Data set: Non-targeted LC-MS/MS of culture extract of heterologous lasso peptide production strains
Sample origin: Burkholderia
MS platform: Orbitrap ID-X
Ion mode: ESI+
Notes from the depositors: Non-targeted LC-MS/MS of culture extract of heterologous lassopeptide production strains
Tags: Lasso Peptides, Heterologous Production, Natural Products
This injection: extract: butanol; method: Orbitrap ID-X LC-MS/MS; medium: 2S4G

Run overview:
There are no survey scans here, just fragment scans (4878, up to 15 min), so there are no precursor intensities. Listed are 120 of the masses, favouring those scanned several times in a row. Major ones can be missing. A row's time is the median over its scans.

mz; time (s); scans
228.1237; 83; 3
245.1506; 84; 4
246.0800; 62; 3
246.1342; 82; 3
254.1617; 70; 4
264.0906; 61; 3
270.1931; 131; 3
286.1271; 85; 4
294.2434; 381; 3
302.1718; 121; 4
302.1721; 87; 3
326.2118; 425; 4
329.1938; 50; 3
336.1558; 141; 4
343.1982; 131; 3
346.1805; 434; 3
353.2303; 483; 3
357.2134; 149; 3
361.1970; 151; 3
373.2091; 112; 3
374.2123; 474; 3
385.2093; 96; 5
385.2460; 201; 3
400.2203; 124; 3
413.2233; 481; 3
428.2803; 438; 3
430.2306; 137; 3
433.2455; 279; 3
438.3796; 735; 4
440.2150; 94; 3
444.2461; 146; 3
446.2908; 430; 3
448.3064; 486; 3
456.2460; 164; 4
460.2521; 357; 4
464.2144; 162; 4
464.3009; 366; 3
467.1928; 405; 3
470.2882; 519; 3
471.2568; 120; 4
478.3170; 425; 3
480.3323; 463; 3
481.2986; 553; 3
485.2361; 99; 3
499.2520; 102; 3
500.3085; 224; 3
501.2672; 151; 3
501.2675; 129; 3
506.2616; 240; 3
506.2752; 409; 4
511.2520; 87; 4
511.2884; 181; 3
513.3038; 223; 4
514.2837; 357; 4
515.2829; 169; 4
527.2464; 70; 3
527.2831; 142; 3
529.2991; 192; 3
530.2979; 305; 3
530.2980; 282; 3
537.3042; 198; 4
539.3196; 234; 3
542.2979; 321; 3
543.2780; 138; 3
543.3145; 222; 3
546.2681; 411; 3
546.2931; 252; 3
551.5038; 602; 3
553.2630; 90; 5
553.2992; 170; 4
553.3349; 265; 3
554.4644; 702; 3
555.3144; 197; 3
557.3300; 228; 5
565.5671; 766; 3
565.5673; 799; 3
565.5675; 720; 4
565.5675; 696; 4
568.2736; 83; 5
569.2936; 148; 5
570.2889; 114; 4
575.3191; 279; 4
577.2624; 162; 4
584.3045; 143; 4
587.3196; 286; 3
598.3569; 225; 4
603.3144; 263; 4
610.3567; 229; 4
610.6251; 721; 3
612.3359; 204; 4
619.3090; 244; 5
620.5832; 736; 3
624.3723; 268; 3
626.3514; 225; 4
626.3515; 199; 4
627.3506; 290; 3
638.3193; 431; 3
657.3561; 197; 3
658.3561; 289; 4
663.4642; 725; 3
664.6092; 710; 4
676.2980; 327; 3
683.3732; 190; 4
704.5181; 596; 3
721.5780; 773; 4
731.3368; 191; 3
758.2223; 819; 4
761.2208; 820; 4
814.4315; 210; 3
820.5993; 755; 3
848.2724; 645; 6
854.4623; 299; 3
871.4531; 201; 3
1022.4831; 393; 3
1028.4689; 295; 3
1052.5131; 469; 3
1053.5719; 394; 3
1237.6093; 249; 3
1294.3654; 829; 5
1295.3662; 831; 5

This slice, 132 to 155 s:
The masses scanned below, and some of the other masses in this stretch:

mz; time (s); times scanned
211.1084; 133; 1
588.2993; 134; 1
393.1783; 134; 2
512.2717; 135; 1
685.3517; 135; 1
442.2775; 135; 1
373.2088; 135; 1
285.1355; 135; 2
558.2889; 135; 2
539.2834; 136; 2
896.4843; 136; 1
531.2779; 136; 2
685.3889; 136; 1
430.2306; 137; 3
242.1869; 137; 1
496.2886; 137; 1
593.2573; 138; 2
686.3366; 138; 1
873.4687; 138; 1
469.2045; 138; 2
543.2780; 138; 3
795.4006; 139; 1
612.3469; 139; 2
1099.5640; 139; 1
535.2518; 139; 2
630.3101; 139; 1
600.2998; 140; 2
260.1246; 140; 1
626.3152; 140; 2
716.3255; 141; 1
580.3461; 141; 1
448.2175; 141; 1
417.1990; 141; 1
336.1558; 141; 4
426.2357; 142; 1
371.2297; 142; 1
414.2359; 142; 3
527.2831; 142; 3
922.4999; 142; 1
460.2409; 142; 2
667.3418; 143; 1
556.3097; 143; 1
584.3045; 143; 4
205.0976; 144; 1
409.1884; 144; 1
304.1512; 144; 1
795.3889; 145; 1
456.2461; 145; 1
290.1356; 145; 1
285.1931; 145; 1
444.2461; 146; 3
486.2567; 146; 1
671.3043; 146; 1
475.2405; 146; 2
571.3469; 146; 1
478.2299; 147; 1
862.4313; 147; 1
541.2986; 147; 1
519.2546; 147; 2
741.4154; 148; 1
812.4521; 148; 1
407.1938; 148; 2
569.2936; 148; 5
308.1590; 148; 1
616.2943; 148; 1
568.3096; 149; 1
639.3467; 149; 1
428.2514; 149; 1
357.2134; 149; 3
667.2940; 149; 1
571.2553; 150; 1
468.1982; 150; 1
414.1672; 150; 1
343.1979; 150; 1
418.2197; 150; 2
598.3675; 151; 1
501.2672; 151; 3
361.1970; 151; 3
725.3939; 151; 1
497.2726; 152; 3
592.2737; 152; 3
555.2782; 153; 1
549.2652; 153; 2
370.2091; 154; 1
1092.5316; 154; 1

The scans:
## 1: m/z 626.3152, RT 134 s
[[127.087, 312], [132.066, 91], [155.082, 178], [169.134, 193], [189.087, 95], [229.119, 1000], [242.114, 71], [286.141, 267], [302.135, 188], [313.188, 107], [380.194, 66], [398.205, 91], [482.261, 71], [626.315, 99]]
Best ion formula, uncertain: C27H44N7O10+. Another ion of the same compound would help confirm this. (p = 0.59).
Peak assignments: 127.087: C6H11N2O+ | 132.066: C5H10NO3+ | 155.082: C7H11N2O2+ | 169.134: C9H17N2O+ | 189.087: C7H13N2O4+ | 313.188: C14H25N4O4+ | 380.194: C17H26N5O5+ | 398.205: C17H28N5O6+ | 482.261: C22H36N5O7+ | 626.315: C27H44N7O10+ (precursor)

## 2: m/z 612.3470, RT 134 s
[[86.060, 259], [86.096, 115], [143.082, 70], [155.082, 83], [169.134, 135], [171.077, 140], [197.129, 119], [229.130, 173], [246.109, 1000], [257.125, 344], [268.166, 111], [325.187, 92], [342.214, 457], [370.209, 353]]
Best ion formula, uncertain: C26H46N9O8+. (p = 0.58).
Peak assignments: 86.060: C4H8NO+ | 86.096: C5H12N+ | 143.082: C6H11N2O2+ | 155.082: C7H11N2O2+ | 169.134: C9H17N2O+ | 171.077: C7H11N2O3+ | 197.129: C10H17N2O2+ | 229.130: C9H17N4O3+ | 246.109: C9H16N3O5+ | 268.166: C13H22N3O3+ | 370.209: C16H28N5O5+

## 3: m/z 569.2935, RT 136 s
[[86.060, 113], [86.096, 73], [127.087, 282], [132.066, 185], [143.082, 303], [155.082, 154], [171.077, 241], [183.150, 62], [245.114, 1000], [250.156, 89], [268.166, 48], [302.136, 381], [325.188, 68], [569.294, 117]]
Best ion formula, uncertain: C25H41N6O9+. (p = 0.65).
Peak assignments: 86.060: C4H8NO+ | 86.096: C5H12N+ | 127.087: C6H11N2O+ | 132.066: C5H10NO3+ | 143.082: C6H11N2O2+ | 155.082: C7H11N2O2+ | 171.077: C7H11N2O3+ | 183.150: C10H19N2O+ | 250.156: C13H20N3O2+ | 268.166: C13H22N3O3+ | 302.136: C12H20N3O6+ | 325.188: C15H25N4O4+ | 569.294: C25H41N6O9+ (precursor)
Ranked candidates for C25H40N6O9 [M+H]+: 14% CC(C)CC(NC(=O)C1CCCN1C(=O)CN)C(=O)NCC(=O)N1CC(O)CC1C(=O)N1CC(O)CC1C(=O)O (in silico) | 86% other

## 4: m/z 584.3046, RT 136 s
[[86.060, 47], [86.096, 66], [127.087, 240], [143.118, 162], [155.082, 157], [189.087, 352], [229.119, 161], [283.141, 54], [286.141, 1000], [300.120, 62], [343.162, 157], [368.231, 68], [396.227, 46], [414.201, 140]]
Best ion formula, uncertain: C25H42N7O9+. (p = 0.70).
Peak assignments: 86.060: C4H8NO+ | 86.096: C5H12N+ | 127.087: C6H11N2O+ | 143.118: C7H15N2O+ | 155.082: C7H11N2O2+ | 189.087: C7H13N2O4+ | 343.162: C14H23N4O6+ | 414.201: C19H30N2O8+•

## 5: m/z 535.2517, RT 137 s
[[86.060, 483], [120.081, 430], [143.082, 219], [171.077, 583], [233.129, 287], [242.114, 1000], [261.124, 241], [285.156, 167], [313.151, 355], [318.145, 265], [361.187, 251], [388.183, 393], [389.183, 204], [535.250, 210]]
C24H35N6O8+; most likely C24H34N6O8 as [M+H]+. No structure assigned. (p = 0.99). Likely class: Polypeptides.
Peak assignments: 86.060: C4H8NO+ | 120.081: C8H10N+ | 143.082: C6H11N2O2+ | 171.077: C7H11N2O3+ | 233.129: C13H17N2O2+ | 242.114: C10H16N3O4+ | 261.124: C14H17N2O3+ | 285.156: C12H21N4O4+ | 313.151: C13H21N4O5+ | 318.145: C16H20N3O4+ | 388.183: C15H26N5O7+ | 389.183: C19H25N4O5+ | 535.250: C24H35N6O8+ (precursor)
Ranked candidates for C24H34N6O8 [M+H]+: 21% CC(NC(=O)CNC(=O)C1CC(O)CN1C(=O)C(N)Cc1ccccc1)C(=O)NC(C)C(=O)NCC(=O)O (in silico) | 79% other

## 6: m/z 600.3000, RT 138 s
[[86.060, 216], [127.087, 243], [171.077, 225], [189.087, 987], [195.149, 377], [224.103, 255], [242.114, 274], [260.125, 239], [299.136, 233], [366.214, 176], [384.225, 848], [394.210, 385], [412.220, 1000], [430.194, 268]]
Best ion formula, uncertain: C25H42N7O10+. A better scan would help confirm this. (p = 0.72).
Peak assignments: 86.060: C4H8NO+ | 127.087: C6H11N2O+ | 171.077: C7H11N2O3+ | 189.087: C7H13N2O4+ | 195.149: C11H19N2O+ | 224.103: C10H14N3O3+ | 299.136: C12H19N4O5+ | 366.214: C17H28N5O4+ | 384.225: C17H30N5O5+ | 394.210: C18H28N5O5+ | 412.220: C18H30N5O6+ | 430.194: C17H28N5O8+

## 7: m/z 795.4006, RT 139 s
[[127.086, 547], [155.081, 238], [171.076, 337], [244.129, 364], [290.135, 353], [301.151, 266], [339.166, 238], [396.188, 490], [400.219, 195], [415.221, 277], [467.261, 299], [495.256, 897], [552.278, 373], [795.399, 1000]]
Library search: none. No confident formula. Low-mass fragments fit 171.076 C7H11N2O3+.

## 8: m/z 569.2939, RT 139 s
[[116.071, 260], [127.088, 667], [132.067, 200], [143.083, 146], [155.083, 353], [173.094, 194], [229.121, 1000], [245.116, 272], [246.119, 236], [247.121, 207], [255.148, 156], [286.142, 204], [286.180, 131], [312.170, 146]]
C25H41N6O9+; most likely C25H40N6O9 as [M+H]+. No structure assigned. A better scan would help confirm this. (p = 0.85).
Peak assignments: 116.071: C5H10NO2+ | 127.088: C6H11N2O+ | 229.121: C13H15N3O+• | 245.116: C13H15N3O2+• | 246.119: C8H16N5O4+ | 247.121: C14H17NO3+• | 255.148: C14H17N5+• | 286.180: C18H24NO2+ | 312.170: C18H22N3O2+
Ranked candidates for C25H40N6O9 [M+H]+: 7% CC(C)CC(NC(=O)CN)C(=O)N1CC(O)CC1C(=O)NCC(=O)N1CCCC1C(=O)N1CC(O)CC1C(=O)O (in silico) | 3% CCC(C)C(NC(=O)CN)C(=O)N1CC(O)CC1C(=O)NCC(=O)N1CCCC1C(=O)N1CC(O)CC1C(=O)O (in silico) | 90% other

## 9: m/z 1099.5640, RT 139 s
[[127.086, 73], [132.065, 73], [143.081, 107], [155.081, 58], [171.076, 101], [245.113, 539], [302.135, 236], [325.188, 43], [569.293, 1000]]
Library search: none. No confident formula. Low-mass fragments fit 171.076 C7H11N2O3+, 143.081 C6H11N2O2+, 132.065 C5H10NO3+, 127.086 C6H11N2O+.

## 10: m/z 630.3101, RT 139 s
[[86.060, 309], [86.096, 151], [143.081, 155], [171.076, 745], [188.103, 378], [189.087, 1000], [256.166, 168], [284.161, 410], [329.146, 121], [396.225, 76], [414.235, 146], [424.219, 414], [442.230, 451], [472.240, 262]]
C26H44N7O11+; most likely C26H43N7O11 as [M+H]+. No structure assigned. (p = 0.96).
Peak assignments: 86.060: C4H8NO+ | 86.096: C5H12N+ | 143.081: C6H11N2O2+ | 171.076: C7H11N2O3+ | 188.103: C7H14N3O3+ | 189.087: C7H13N2O4+ | 256.166: C12H22N3O3+ | 472.240: C20H34N5O8+

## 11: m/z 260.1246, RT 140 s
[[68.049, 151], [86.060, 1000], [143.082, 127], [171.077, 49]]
The ion is C10H18N3O5+. (p = 1.00). Likely class: Carboxylic acids and derivatives.
Peak assignments: 68.049: C4H6N+ | 86.060: C4H8NO+ | 143.082: C6H11N2O2+ | 171.077: C7H11N2O3+

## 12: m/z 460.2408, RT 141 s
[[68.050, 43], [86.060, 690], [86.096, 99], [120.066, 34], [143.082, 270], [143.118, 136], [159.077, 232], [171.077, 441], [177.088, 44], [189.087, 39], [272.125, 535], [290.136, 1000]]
C19H34N5O8+; most likely C19H33N5O8 as [M+H]+. No structure assigned. (p = 0.99).
Peak assignments: 68.050: C4H6N+ | 86.060: C4H8NO+ | 86.096: C5H12N+ | 143.082: C6H11N2O2+ | 143.118: C7H15N2O+ | 159.077: C6H11N2O3+ | 171.077: C7H11N2O3+ | 177.088: C6H13N2O4+ | 272.125: C11H18N3O5+ | 290.136: C11H20N3O6+

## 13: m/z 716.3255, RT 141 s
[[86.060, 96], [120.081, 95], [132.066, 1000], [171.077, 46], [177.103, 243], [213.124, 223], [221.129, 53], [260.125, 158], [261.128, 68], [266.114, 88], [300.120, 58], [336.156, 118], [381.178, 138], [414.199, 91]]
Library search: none. No confident formula. Low-mass fragments fit 132.066 C5H10NO3+, 120.081 C8H10N+, 86.060 C4H8NO+.

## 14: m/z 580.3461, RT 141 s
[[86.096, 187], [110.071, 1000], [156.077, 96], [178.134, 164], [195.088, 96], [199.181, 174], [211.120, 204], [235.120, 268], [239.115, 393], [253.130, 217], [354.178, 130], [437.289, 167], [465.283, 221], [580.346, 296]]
C27H46N7O7+; most likely C27H45N7O7 as [M+H]+. No structure assigned. (p = 1.00). Likely class: Polypeptides.
Peak assignments: 86.096: C5H12N+ | 110.071: C5H8N3+ | 156.077: C6H10N3O2+ | 178.134: C10H16N3+ | 195.088: C8H11N4O2+ | 199.181: C11H23N2O+ | 211.120: C9H15N4O2+ | 235.120: C11H15N4O2+ | 239.115: C10H15N4O3+ | 253.130: C11H17N4O3+ | 354.178: C15H24N5O5+ | 580.346: C27H46N7O7+ (precursor)

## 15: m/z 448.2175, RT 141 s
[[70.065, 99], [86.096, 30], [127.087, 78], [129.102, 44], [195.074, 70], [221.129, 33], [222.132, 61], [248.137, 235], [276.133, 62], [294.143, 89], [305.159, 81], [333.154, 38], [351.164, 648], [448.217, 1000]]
C19H31N5NaO6+; most likely C19H31N5O6 as [M+Na]+. No structure assigned. (p = 1.00).
Peak assignments: 70.065: C4H8N+ | 86.096: C5H12N+ | 127.087: C6H11N2O+ | 129.102: C6H13N2O+ | 195.074: C7H12N2NaO3+ | 221.129: C12H17N2O2+ | 222.132: C8H17N5NaO+ | 248.137: C11H19N3NaO2+ | 276.133: C12H19N3NaO3+ | 294.143: C12H21N3NaO4+ | 305.159: C13H22N4NaO3+ | 333.154: C14H22N4NaO4+ | 351.164: C14H24N4NaO5+ | 448.217: C19H31N5NaO6+ (precursor)
Ranked candidates for C19H31N5O6 [M+Na]+: 49% CC(C)C(NC(=O)C1CCCN1C(=O)CN)C(=O)NCC(=O)N1CCCC1C(=O)O | 51% other

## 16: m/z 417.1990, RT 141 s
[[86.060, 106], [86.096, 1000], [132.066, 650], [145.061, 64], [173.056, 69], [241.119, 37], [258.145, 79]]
C17H29N4O8+; most likely C17H28N4O8 as [M+H]+. No structure assigned. (p = 1.00). Likely class: Carboxylic acids and derivatives.
Peak assignments: 86.060: C4H8NO+ | 86.096: C5H12N+ | 132.066: C5H10NO3+ | 145.061: C5H9N2O3+ | 173.056: C6H9N2O4+ | 258.145: C11H20N3O4+
Ranked candidates for C17H28N4O8 [M+H]+: 15% CCC(C)C(NC(=O)C(CC(=O)O)NC(=O)CN)C(=O)N1CC(O)CC1C(=O)O (in silico) | 4% CC(C)CC(NC(=O)C(CC(=O)O)NC(=O)CN)C(=O)N1CC(O)CC1C(=O)O (in silico) | 81% other

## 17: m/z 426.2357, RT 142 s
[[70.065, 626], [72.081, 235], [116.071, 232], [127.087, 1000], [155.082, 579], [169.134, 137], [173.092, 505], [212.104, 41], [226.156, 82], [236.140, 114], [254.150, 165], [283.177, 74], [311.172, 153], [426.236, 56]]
Appears at about the same time as scan 15, and the two masses fit one molecule, C19H31N5O6, as [M+Na]+ there and [M+H]+ here. [M+H]+ of C19H31N5O6; probably CC(C)C(NC(=O)C1CCCN1C(=O)CN)C(=O)NCC(=O)N1CCCC1C(=O)O or a near isomer. (p = 0.74). Likely class: Polypeptides.
Peak assignments: 70.065: C4H8N+ | 72.081: C4H10N+ | 116.071: C5H10NO2+ | 127.087: C6H11N2O+ | 155.082: C7H11N2O2+ | 169.134: C9H17N2O+ | 173.092: C7H13N2O3+ | 212.104: C9H14N3O3+ | 226.156: C11H20N3O2+ | 236.140: C12H18N3O2+ | 254.150: C12H20N3O3+ | 283.177: C13H23N4O3+ | 311.172: C14H23N4O4+ | 426.236: C19H32N5O6+ (precursor)

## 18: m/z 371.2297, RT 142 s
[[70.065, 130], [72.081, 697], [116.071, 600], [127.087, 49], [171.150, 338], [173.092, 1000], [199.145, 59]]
C17H31N4O5+; most likely C17H30N4O5 as [M+H]+. No structure assigned. (p = 1.00). Likely class: Polypeptides.
Peak assignments: 70.065: C4H8N+ | 72.081: C4H10N+ | 116.071: C5H10NO2+ | 127.087: C6H11N2O+ | 171.150: C9H19N2O+ | 173.092: C7H13N2O3+ | 199.145: C10H19N2O2+
Ranked candidates for C17H30N4O5 [M+H]+: 20% CC(C)C(N)C(=O)NC(C(=O)NCC(=O)N1CCCC1C(=O)O)C(C)C (in silico) | 80% other

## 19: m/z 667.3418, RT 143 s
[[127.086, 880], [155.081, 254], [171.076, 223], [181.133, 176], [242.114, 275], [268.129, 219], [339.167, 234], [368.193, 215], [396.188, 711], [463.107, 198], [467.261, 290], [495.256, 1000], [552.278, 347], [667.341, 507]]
C29H47N8O10+; most likely C29H46N8O10 as [M+H]+. No structure assigned. (p = 0.98).
Peak assignments: 127.086: C6H11N2O+ | 155.081: C7H11N2O2+ | 171.076: C7H11N2O3+ | 181.133: C10H17N2O+ | 242.114: C10H16N3O4+ | 268.129: C12H18N3O4+ | 495.256: C22H35N6O7+ | 552.278: C24H38N7O8+ | 667.341: C29H47N8O10+ (precursor)

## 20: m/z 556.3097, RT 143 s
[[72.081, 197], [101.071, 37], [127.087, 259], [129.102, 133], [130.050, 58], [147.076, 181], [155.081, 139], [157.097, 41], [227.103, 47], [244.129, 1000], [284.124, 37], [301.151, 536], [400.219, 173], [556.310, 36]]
C24H42N7O8+; most likely C24H41N7O8 as [M+H]+. No structure assigned. (p = 0.97).
Peak assignments: 72.081: C4H10N+ | 127.087: C6H11N2O+ | 129.102: C6H13N2O+ | 130.050: C5H8NO3+ | 147.076: C5H11N2O3+ | 155.081: C7H11N2O2+ | 157.097: C7H13N2O2+ | 227.103: C10H15N2O4+ | 244.129: C10H18N3O4+ | 301.151: C12H21N4O5+ | 400.219: C17H30N5O6+ | 556.310: C24H42N7O8+ (precursor)

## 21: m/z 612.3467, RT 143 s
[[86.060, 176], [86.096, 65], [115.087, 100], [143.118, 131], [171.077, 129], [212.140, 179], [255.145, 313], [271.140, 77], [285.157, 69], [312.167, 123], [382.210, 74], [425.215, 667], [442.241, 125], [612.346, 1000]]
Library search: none. No confident formula. Low-mass fragments fit 171.077 C7H11N2O3+, 143.118 C7H15N2O+, 115.087 C5H11N2O+, 86.096 C5H12N+, 86.060 C4H8NO+.

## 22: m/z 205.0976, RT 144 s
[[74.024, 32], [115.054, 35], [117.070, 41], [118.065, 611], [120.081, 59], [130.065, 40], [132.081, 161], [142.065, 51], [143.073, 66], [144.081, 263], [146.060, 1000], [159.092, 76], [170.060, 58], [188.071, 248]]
The ion is C11H13N2O2+. Possibly formed in the source. (p = 1.00).
Peak assignments: 117.070: C9H9+ | 118.065: C8H8N+ | 120.081: C8H10N+ | 132.081: C9H10N+ | 142.065: C10H8N+ | 144.081: C10H10N+ | 146.060: C9H8NO+ | 159.092: C10H11N2+ | 170.060: C11H8NO+ | 188.071: C11H10NO2+

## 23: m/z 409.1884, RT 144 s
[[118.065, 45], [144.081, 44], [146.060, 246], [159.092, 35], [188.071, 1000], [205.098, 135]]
The ion is C22H25N4O4+. (p = 0.99). Likely class: Indoles and derivatives.
Peak assignments: 118.065: C8H8N+ | 144.081: C10H10N+ | 146.060: C9H8NO+ | 188.071: C11H10NO2+ | 205.098: C11H13N2O2+

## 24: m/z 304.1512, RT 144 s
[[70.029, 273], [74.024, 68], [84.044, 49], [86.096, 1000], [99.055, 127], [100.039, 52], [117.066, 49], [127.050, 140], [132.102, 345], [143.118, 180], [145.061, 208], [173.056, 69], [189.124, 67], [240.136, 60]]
C12H22N3O6+; most likely C12H21N3O6 as [M+H]+. No structure assigned. (p = 0.96).
Peak assignments: 70.029: C3H4NO+ | 74.024: C2H4NO2+ | 84.044: C4H6NO+ | 86.096: C5H12N+ | 99.055: C4H7N2O+ | 100.039: C4H6NO2+ | 117.066: C4H9N2O2+ | 127.050: C5H7N2O2+ | 132.102: C6H14NO2+ | 143.118: C7H15N2O+ | 145.061: C5H9N2O3+ | 173.056: C6H9N2O4+ | 189.124: C8H17N2O3+
Ranked candidates for C12H21N3O6 [M+H]+: 16% Asp-Gly-Leu, CC(C)CC(NC(=O)CNC(=O)C(N)CC(=O)O)C(=O)O | 9% Asp-Gly-Ile, CCC(C)C(NC(=O)CNC(=O)C(N)CC(=O)O)C(=O)O | 75% other

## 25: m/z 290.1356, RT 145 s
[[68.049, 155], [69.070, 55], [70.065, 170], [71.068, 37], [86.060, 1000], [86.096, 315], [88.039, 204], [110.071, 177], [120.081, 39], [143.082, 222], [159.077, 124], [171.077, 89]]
C11H20N3O6+; most likely C11H19N3O6 as [M+H]+. No structure assigned. (p = 1.00).
Peak assignments: 68.049: C4H6N+ | 69.070: C5H9+ | 70.065: C4H8N+ | 86.060: C4H8NO+ | 86.096: C5H12N+ | 88.039: C3H6NO2+ | 110.071: C5H8N3+ | 143.082: C6H11N2O2+ | 159.077: C6H11N2O3+ | 171.077: C7H11N2O3+
Ranked candidates for C11H19N3O6 [M+H]+: 15% CC(O)C(NC(=O)CNC(=O)C1CC(O)CN1)C(=O)O (in silico) | 85% other

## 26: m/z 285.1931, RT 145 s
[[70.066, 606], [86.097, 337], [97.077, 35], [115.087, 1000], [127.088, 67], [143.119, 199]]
Best ion formula, uncertain: C13H25N4O3+. (p = 0.55).
Peak assignments: 70.066: C4H8N+ | 86.097: C5H12N+ | 115.087: C5H11N2O+ | 127.088: C6H11N2O+

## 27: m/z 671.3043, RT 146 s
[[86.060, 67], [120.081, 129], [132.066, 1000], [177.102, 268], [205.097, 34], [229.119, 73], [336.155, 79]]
C32H43N6O10+; most likely C16H21N3O5 as [2M+H]+. No structure assigned. Another ion of the same compound would help confirm this. (p = 0.84).
Peak assignments: 86.060: C4H8NO+ | 120.081: C8H10N+ | 132.066: C5H10NO3+ | 177.102: C10H13N2O+ | 229.119: C10H17N2O4+ | 336.155: C16H22N3O5+

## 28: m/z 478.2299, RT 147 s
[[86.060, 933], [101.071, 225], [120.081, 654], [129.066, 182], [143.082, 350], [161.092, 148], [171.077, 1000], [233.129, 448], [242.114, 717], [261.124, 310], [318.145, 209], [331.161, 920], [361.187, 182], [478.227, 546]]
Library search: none. Ranked ion formulas (unconfirmed): C22H32N5O7+, score 0.12. Low-mass fragments fit 171.077 C7H11N2O3+, 161.092 C6H13N2O3+, 143.082 C6H11N2O2+, 129.066 C5H9N2O2+, 120.081 C8H10N+, 101.071 C4H9N2O+, 86.060 C4H8NO+. Possible markers: 120.081 (phenylalanine immonium).

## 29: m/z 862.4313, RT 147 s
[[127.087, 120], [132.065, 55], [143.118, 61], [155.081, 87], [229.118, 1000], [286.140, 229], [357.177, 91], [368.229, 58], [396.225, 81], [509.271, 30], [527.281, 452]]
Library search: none. No confident formula. Low-mass fragments fit 155.081 C7H11N2O2+, 143.118 C7H15N2O+, 132.065 C5H10NO3+, 127.087 C6H11N2O+.

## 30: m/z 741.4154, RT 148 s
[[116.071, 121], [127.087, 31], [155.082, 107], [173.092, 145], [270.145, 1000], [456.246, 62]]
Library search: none. No confident formula. Low-mass fragments fit 173.092 C7H13N2O3+, 155.082 C7H11N2O2+, 116.071 C5H10NO2+.

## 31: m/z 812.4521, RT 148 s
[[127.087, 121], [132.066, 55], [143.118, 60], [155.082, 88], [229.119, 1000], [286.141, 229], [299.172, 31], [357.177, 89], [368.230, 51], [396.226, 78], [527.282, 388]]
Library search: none. No confident formula. Low-mass fragments fit 155.082 C7H11N2O2+, 143.118 C7H15N2O+, 132.066 C5H10NO3+, 127.087 C6H11N2O+.

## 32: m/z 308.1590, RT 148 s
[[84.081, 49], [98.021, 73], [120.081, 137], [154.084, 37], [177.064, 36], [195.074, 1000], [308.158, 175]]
C13H23N3NaO4+; most likely C13H23N3O4 as [M+Na]+. No structure assigned. (p = 0.81).
Peak assignments: 84.081: C5H10N+ | 98.021: C2H5NNaO2+ | 120.081: C8H10N+ | 195.074: C7H12N2NaO3+ | 308.158: C13H23N3NaO4+ (precursor)

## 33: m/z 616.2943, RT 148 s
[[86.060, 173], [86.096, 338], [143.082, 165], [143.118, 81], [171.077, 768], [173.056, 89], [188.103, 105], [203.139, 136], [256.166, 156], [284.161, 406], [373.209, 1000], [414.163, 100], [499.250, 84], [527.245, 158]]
C25H42N7O11+; most likely C25H41N7O11 as [M+H]+. No structure assigned. (p = 0.87).
Peak assignments: 86.060: C4H8NO+ | 86.096: C5H12N+ | 143.082: C6H11N2O2+ | 143.118: C7H15N2O+ | 171.077: C7H11N2O3+ | 173.056: C6H9N2O4+ | 188.103: C7H14N3O3+ | 203.139: C9H19N2O3+ | 256.166: C12H22N3O3+ | 373.209: C16H29N4O6+ | 414.163: C16H24N5O8+ | 499.250: C21H35N6O8+ | 527.245: C22H35N6O9+

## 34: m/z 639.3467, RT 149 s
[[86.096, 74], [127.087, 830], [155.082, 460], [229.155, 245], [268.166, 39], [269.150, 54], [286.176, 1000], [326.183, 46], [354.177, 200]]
Best ion formula, uncertain: C28H47N8O9+. (p = 0.51).
Peak assignments: 86.096: C5H12N+ | 127.087: C6H11N2O+ | 155.082: C7H11N2O2+ | 229.155: C11H21N2O3+ | 326.183: C14H24N5O4+

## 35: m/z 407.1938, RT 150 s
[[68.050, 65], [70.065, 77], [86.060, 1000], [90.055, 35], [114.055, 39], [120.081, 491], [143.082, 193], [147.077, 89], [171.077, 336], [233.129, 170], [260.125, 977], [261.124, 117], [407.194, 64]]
C19H27N4O6+; most likely C19H26N4O6 as [M+H]+. No structure assigned. (p = 1.00).
Peak assignments: 68.050: C4H6N+ | 70.065: C4H8N+ | 86.060: C4H8NO+ | 120.081: C8H10N+ | 143.082: C6H11N2O2+ | 147.077: C5H11N2O3+ | 171.077: C7H11N2O3+ | 233.129: C13H17N2O2+ | 260.125: C10H18N3O5+ | 261.124: C14H17N2O3+ | 407.194: C19H27N4O6+ (precursor)
Ranked candidates for C19H26N4O6 [M+H]+: 20% CC(NC(=O)CNC(=O)C1CC(O)CN1C(=O)C(N)Cc1ccccc1)C(=O)O (in silico) | 80% other

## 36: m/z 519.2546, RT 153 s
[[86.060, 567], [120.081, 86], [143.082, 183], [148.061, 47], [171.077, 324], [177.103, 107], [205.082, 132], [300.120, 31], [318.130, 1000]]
C22H36N6NaO7+; most likely C22H36N6O7 as [M+Na]+. No structure assigned. A better scan would help confirm this. (p = 0.77).
Peak assignments: 86.060: C4H8NO+ | 120.081: C8H10N+ | 143.082: C6H11N2O2+ | 148.061: C5H10NO4+ | 171.077: C7H11N2O3+ | 177.103: C10H13N2O+ | 205.082: C7H13N2O5+ | 318.130: C12H20N3O7+

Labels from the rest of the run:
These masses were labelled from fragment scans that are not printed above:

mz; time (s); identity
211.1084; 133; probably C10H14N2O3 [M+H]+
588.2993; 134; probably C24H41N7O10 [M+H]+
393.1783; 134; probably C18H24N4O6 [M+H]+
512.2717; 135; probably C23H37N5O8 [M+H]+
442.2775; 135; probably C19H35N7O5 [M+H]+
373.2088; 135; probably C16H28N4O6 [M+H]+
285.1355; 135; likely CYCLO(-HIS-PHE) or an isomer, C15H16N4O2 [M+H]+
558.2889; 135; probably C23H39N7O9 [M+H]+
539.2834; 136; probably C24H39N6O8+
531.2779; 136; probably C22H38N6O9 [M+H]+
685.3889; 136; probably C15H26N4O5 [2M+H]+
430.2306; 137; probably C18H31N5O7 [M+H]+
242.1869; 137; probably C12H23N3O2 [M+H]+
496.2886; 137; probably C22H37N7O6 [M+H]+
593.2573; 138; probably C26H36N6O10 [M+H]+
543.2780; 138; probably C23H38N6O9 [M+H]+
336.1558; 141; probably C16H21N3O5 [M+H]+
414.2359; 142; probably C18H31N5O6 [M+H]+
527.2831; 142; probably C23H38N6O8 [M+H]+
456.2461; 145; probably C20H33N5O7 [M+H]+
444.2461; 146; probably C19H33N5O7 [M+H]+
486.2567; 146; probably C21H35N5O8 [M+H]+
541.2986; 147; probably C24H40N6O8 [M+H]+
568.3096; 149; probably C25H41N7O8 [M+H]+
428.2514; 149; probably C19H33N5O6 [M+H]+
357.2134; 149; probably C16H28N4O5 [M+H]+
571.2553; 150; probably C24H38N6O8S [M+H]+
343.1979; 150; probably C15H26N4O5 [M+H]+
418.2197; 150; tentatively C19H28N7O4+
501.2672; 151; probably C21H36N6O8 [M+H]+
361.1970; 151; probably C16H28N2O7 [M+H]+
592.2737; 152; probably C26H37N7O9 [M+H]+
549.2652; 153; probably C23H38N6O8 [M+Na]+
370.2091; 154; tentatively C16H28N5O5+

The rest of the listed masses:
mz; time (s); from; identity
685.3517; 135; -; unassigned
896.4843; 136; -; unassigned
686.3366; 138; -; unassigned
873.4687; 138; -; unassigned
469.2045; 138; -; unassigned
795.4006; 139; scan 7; unassigned
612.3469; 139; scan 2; tentatively C26H46N9O8+
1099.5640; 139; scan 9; unassigned
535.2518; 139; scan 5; probably C24H34N6O8 [M+H]+
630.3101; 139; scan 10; probably C26H43N7O11 [M+H]+
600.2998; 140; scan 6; tentatively C25H42N7O10+
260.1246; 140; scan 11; C10H18N3O5+
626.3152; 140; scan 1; tentatively C27H44N7O10+
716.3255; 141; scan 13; unassigned
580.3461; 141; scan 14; probably C27H45N7O7 [M+H]+
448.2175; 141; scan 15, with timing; probably [M+Na]+ of the molecule that gives 426.2357 (C19H31N5O6)
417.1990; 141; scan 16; probably C17H28N4O8 [M+H]+
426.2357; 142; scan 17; likely CC(C)C(NC(=O)C1CCCN1C(=O)CN)C(=O)NCC(=O)N1CCCC1C(=O)O or an isomer, C19H31N5O6 [M+H]+
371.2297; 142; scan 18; probably C17H30N4O5 [M+H]+
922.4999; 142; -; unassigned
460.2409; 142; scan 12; probably C19H33N5O8 [M+H]+
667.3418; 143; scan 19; probably C29H46N8O10 [M+H]+
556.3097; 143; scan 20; probably C24H41N7O8 [M+H]+
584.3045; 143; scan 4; tentatively C25H42N7O9+
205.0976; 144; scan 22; C11H13N2O2+
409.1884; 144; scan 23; C22H25N4O4+
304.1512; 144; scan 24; probably C12H21N3O6 [M+H]+
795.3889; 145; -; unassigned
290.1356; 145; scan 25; probably C11H19N3O6 [M+H]+
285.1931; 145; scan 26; tentatively C13H25N4O3+
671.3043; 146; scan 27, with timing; probably [2M+H]+ of the molecule that gives 336.1558 (C16H21N3O5)
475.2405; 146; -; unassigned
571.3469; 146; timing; probably [2M+H]+ of the molecule that gives 308.1590 (C13H23N3O4)
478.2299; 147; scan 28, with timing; probably [M+Na]+ of the molecule that gives 456.2461 (C20H33N5O7)
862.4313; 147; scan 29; unassigned
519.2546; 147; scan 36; probably C22H36N6O7 [M+Na]+
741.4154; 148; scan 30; unassigned
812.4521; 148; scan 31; unassigned
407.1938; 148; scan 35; probably C19H26N4O6 [M+H]+
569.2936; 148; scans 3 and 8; probably C25H40N6O9 [M+H]+
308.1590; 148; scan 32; probably C13H23N3O4 [M+Na]+
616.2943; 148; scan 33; probably C25H41N7O11 [M+H]+
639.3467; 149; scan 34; tentatively C28H47N8O9+
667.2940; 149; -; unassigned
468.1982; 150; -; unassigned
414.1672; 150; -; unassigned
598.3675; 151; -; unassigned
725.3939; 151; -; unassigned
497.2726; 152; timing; probably [M+H]+ of the molecule that gives 519.2546 (C22H36N6O7)
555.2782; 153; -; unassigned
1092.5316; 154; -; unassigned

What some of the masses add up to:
- At 141 s, 2 masses probably come from one molecule, C16H21N3O5: 336.1558 [M+H]+ and 671.3043 [2M+H]+.
- At 142 s, 2 masses probably come from one molecule, likely CC(C)C(NC(=O)C1CCCN1C(=O)CN)C(=O)NCC(=O)N1CCCC1C(=O)O or an isomer (C19H31N5O6): 426.2357 [M+H]+ and 448.2175 [M+Na]+.
- At 145 s, 2 masses probably come from one molecule, C20H33N5O7: 456.2461 [M+H]+ and 478.2299 [M+Na]+.
- At 147 s, 2 masses probably come from one molecule, C22H36N6O7: 519.2546 [M+Na]+ and 497.2726 [M+H]+.
- At 148 s, 2 masses probably come from one molecule, C13H23N3O4: 308.1590 [M+Na]+ and 571.3469 [2M+H]+.